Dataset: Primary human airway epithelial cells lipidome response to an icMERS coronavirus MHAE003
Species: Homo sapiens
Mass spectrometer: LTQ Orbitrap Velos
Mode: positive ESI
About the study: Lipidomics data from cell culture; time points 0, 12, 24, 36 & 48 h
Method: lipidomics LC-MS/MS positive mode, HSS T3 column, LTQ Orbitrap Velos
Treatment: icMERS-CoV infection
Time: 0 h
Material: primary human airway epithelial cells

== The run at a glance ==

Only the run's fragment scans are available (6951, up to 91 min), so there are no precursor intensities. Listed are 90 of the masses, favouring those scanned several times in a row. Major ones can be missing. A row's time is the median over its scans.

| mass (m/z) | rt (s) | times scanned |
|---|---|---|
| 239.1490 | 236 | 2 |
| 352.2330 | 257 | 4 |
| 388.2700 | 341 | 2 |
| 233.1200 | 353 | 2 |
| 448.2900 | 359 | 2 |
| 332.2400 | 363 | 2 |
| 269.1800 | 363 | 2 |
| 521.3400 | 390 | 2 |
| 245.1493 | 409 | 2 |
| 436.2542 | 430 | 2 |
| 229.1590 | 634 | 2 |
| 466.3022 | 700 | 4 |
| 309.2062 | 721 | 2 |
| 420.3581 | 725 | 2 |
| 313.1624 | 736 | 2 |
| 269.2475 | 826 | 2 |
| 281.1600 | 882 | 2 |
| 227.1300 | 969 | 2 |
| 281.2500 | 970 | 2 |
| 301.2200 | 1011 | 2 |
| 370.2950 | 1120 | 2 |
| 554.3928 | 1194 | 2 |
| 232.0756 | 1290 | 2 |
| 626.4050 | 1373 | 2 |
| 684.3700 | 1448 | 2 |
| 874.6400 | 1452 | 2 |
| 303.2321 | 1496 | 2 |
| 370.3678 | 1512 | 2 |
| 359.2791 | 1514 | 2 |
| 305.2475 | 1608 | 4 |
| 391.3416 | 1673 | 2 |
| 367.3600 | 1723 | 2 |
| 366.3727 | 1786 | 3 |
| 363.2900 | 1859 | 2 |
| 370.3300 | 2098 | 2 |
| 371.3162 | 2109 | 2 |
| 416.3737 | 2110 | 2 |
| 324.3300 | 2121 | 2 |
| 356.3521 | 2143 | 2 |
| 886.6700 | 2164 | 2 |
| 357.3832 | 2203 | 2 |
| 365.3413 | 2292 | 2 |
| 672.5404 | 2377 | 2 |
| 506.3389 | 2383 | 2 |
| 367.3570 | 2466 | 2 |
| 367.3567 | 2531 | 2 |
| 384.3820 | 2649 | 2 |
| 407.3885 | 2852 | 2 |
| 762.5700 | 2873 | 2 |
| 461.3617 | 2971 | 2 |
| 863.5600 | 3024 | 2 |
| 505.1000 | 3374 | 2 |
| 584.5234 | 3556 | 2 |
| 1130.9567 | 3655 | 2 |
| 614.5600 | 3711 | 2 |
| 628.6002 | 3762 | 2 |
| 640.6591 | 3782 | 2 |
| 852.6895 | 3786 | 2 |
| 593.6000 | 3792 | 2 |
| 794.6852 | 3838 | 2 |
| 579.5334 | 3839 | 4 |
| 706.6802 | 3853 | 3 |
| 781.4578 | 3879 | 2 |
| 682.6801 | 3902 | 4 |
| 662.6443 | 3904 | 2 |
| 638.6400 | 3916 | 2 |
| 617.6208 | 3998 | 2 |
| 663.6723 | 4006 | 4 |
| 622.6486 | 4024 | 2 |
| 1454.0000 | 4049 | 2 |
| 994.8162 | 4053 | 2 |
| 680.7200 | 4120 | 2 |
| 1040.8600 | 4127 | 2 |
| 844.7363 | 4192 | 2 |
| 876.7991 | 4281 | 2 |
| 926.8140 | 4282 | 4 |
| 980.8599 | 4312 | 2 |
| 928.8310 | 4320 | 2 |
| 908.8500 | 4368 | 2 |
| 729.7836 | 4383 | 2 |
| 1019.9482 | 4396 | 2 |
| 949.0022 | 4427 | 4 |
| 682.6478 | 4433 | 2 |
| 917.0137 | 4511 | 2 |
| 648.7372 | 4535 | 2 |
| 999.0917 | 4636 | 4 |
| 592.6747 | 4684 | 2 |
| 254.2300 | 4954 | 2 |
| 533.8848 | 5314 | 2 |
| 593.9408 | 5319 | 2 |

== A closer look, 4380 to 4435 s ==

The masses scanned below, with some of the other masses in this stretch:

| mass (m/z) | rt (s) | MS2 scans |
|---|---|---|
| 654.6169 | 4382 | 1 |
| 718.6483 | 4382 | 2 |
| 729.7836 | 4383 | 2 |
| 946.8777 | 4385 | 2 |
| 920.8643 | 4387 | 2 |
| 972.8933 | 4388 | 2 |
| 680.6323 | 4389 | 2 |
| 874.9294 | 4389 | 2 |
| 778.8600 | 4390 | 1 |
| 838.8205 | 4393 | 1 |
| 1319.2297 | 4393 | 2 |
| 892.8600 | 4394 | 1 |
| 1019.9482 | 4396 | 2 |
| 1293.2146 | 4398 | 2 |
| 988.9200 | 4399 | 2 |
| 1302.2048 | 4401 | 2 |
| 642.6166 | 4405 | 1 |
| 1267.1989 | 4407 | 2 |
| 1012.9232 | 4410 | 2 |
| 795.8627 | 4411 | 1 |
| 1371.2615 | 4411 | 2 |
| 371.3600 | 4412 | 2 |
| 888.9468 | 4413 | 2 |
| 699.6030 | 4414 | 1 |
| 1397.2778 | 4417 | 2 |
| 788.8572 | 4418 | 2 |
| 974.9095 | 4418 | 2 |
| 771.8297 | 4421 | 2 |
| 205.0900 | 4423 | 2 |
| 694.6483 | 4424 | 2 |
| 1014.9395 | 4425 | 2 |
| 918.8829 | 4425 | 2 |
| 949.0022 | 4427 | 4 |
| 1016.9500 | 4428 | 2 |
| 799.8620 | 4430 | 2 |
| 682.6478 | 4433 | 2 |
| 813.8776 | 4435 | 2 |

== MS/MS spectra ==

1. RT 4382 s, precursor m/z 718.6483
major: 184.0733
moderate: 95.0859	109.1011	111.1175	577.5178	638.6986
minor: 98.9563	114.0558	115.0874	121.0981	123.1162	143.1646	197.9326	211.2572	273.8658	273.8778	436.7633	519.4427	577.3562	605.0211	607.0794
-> Small ions: 123.1162 C9H15+, 115.0874 C5H11N2O+, 114.0558 C5H8NO2+, 111.1175 C8H15+, 109.1011 C8H13+, 95.0859 C7H11+. No formula scored well. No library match.

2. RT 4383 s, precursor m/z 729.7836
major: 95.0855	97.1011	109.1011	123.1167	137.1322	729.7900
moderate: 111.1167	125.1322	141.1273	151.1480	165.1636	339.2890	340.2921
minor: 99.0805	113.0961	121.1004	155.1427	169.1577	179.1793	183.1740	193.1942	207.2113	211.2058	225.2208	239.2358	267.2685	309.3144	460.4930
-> Formula candidates: C51H101O+ 0.65. Top candidate: [M+H]+ of C51H100O. Assuming C51H101O+: fragment formulas: 309.3144 C21H41O+, 267.2685 C18H35O+, 239.2358 C16H31O+, 225.2208 C15H29O+, 211.2058 C14H27O+, 207.2113 C15H27+, 193.1942 C14H25+, 183.1740 C12H23O+, 179.1793 C13H23+, 169.1577 C11H21O+, 165.1636 C12H21+, 155.1427 C10H19O+, 151.1480 C11H19+, 141.1273 C9H17O+, 137.1322 C10H17+, 125.1322 C9H17+, 123.1167 C9H15+, 121.1004 C9H13+, 113.0961 C7H13O+, 111.1167 C8H15+, 109.1011 C8H13+, 99.0805 C6H11O+, 97.1011 C7H13+, 95.0855 C7H11+. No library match.

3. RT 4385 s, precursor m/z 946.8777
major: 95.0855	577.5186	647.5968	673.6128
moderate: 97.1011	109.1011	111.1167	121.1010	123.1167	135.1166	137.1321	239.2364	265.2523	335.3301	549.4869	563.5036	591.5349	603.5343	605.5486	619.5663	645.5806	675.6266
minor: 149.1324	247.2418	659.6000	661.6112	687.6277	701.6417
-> triacylglycerol; TG 57:2; C60H112O6; [M+NH4]+.
Peak assignments:
- 95.0855 C7H11+
- 97.1011 C7H13+
- 109.1011 C8H13+
- 111.1167 C8H15+
- 121.1010 C9H13+
- 123.1167 C9H15+
- 135.1166 C10H15+
- 137.1321 C10H17+
- 149.1324 C11H17+
- 239.2364 C16H31O+
- 247.2418 C18H31+
- 265.2523 C18H33O+
- 335.3301 C23H43O+
- 549.4869 C35H65O4+
- 563.5036 C36H67O4+
- 577.5186 C37H69O4+
- 591.5349 C38H71O4+
- 603.5343 C39H71O4+
- 605.5486 C39H73O4+
- 619.5663 C40H75O4+
- 645.5806 C42H77O4+
- 647.5968 C42H79O4+
- 659.6000 C43H79O4+
- 661.6112 C43H81O4+
- 673.6128 C44H81O4+
- 675.6266 C44H83O4+
- 687.6277 C45H83O4+
- 701.6417 C46H85O4+

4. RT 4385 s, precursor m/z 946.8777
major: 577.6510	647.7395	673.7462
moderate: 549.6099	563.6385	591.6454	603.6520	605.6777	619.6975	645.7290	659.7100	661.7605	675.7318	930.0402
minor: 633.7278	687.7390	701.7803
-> Best ion formula, uncertain: C60H116NO6+.
Peak assignments:
- 591.6454 C41H83O+
- 633.7278 C45H93+
- 645.7290 C46H93+
- 647.7395 C46H95+
- 659.7100 C46H91O+
- 661.7605 C47H97+
- 687.7390 C48H95O+

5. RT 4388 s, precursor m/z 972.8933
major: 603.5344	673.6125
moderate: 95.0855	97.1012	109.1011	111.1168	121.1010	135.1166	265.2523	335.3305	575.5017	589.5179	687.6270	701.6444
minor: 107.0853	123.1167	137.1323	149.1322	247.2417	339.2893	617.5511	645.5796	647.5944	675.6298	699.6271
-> Lipid: TG 59:3 (C62H114O6, [M+NH4]+).
Peak assignments:
- 95.0855 C7H11+
- 97.1012 C7H13+
- 107.0853 C8H11+
- 109.1011 C8H13+
- 111.1168 C8H15+
- 121.1010 C9H13+
- 123.1167 C9H15+
- 135.1166 C10H15+
- 137.1323 C10H17+
- 149.1322 C11H17+
- 247.2417 C18H31+
- 265.2523 C18H33O+
- 335.3305 C23H43O+
- 339.2893 C21H39O3+
- 575.5017 C37H67O4+
- 589.5179 C38H69O4+
- 603.5344 C39H71O4+
- 617.5511 C40H73O4+
- 645.5796 C42H77O4+
- 647.5944 C42H79O4+
- 673.6125 C44H81O4+
- 675.6298 C44H83O4+
- 687.6270 C45H83O4+
- 699.6271 C46H83O4+
- 701.6444 C46H85O4+

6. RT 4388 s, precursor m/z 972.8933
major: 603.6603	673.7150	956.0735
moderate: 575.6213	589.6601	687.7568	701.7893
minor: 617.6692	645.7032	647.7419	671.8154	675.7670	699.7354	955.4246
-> Best ion formula, uncertain: C62H118NO6+.

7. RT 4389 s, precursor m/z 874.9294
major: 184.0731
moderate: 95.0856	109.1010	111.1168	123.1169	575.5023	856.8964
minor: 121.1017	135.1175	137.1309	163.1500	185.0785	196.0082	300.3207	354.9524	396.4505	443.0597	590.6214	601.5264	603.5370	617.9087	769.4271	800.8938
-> Small ions: 123.1169 C9H15+, 121.1017 C9H13+, 111.1168 C8H15+, 109.1010 C8H13+, 95.0856 C7H11+. No formula scored well. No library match.

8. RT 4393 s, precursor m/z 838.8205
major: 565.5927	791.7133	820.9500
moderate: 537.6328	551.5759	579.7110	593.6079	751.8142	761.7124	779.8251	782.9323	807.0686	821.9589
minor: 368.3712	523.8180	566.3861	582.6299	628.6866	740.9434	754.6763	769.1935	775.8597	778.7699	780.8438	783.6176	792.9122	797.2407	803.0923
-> Best ion formula, uncertain: C53H108NO5+.

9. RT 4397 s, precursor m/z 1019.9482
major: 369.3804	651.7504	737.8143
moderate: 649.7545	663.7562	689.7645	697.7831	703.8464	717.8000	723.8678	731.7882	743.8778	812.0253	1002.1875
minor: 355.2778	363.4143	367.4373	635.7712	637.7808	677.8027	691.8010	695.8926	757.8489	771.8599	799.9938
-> Best ion formula, uncertain: C72H123O2+. This scan alone may not settle the call. Much of the strong signal is not assigned to this ion.

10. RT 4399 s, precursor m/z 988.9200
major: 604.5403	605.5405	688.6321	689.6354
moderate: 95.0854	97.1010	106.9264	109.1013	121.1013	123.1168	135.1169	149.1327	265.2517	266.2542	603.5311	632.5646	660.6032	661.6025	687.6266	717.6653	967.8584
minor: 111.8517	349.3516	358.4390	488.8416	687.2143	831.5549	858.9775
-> Small ions: 149.1327 C11H17+, 135.1169 C10H15+, 123.1168 C9H15+, 121.1013 C9H13+, 109.1013 C8H13+, 97.1010 C7H13+, 95.0854 C7H11+. No formula scored well. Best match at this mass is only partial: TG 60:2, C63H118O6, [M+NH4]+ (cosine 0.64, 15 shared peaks). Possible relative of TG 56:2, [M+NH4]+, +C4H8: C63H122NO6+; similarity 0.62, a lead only.

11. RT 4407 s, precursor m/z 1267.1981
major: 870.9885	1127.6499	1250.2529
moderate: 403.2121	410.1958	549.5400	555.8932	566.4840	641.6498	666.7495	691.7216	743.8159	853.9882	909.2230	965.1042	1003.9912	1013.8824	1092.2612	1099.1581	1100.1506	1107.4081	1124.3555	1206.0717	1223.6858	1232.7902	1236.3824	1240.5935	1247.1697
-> Best ion formula, uncertain: C86H156NO4+. Another ion of the same compound would help confirm this. Much of the strong signal is not assigned to this ion.

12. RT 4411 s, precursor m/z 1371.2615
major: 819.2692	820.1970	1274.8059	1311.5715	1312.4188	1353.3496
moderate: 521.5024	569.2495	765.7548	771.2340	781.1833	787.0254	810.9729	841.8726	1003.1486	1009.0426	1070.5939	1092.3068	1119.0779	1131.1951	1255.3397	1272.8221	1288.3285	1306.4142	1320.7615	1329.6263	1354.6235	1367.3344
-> The ion is C94H164NO4+. Another ion of the same compound would help confirm this. Much of the strong signal is not assigned to this ion.

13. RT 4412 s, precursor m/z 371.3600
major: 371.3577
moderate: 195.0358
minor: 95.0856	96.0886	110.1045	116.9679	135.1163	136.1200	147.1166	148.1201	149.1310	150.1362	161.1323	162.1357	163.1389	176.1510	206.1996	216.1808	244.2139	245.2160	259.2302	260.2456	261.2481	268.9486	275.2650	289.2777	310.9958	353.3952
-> Small ions: 161.1323 C12H17+, 147.1166 C11H15+, 135.1163 C10H15+, 95.0856 C7H11+. No formula scored well. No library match.

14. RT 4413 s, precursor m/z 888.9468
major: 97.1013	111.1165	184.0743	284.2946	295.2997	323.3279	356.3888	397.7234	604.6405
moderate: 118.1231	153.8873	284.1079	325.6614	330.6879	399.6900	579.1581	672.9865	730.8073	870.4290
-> Small ions: 118.1231 C6H16NO+, 111.1165 C8H15+, 97.1013 C7H13+. No formula scored well. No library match.

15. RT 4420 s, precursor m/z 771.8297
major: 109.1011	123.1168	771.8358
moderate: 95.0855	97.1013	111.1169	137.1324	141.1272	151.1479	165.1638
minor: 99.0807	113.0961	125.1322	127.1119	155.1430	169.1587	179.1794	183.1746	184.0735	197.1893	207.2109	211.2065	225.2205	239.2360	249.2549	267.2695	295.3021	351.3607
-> Small ions: 165.1638 C12H21+, 151.1479 C11H19+, 137.1324 C10H17+, 125.1322 C9H17+, 123.1168 C9H15+, 111.1169 C8H15+, 109.1011 C8H13+, 97.1013 C7H13+, 95.0855 C7H11+. No formula scored well. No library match.

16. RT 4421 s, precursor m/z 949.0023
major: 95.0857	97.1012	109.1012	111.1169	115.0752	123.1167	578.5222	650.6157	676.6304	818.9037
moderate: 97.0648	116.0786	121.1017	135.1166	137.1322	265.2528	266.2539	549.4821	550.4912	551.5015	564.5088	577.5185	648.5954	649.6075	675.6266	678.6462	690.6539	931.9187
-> Small ions: 137.1322 C10H17+, 135.1166 C10H15+, 123.1167 C9H15+, 121.1017 C9H13+, 111.1169 C8H15+, 109.1012 C8H13+, 97.1012 C7H13+, 95.0857 C7H11+. No formula scored well. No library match.

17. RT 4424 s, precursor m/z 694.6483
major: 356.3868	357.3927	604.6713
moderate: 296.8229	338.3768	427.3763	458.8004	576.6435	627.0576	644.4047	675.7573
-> Best ion formula, uncertain: C47H84NO2+. Another ion of the same compound would help confirm this.

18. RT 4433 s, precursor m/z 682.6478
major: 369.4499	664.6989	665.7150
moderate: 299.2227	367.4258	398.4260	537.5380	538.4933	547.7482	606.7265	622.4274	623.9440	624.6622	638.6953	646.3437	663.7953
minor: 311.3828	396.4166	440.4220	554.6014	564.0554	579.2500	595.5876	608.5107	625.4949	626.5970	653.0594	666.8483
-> Best ion formula, uncertain: C46H84NO2+. This scan alone may not settle the call.

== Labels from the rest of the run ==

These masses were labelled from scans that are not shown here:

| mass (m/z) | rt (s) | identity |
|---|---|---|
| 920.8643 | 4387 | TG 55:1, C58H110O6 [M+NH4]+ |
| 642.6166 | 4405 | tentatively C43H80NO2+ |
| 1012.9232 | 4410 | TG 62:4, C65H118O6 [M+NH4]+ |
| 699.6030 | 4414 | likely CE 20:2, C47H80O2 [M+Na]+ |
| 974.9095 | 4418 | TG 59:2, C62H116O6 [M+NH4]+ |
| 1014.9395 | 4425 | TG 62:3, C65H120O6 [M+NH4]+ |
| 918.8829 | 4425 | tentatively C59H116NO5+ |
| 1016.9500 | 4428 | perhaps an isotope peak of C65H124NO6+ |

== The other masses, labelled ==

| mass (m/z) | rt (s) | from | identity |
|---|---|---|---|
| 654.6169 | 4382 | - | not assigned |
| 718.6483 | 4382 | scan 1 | not assigned |
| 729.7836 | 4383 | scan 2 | not assigned |
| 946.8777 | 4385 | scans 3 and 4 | TG 57:2, C60H112O6 [M+NH4]+ |
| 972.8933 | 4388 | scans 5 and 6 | TG 59:3, C62H114O6 [M+NH4]+ |
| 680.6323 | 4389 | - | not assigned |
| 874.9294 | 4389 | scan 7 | not assigned |
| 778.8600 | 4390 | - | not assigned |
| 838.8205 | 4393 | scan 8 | tentatively C53H108NO5+ |
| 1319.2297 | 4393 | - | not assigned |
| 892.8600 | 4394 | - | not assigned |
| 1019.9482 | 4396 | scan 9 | tentatively C72H123O2+ (the spectrum may be mixed) |
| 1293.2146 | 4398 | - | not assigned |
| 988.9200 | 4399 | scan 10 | not assigned |
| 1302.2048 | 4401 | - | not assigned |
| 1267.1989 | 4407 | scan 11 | tentatively C86H156NO4+ (the spectrum may be mixed) |
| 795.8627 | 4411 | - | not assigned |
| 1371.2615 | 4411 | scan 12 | probably C94H164NO4+ (the spectrum may be mixed) |
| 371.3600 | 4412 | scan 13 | not assigned |
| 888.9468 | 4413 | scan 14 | not assigned |
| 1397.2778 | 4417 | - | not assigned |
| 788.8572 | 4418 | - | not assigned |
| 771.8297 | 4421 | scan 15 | not assigned |
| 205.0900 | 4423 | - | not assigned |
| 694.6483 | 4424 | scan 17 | tentatively C47H84NO2+ |
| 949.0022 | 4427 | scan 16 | not assigned |
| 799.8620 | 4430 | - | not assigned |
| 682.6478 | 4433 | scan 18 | tentatively C46H84NO2+ |
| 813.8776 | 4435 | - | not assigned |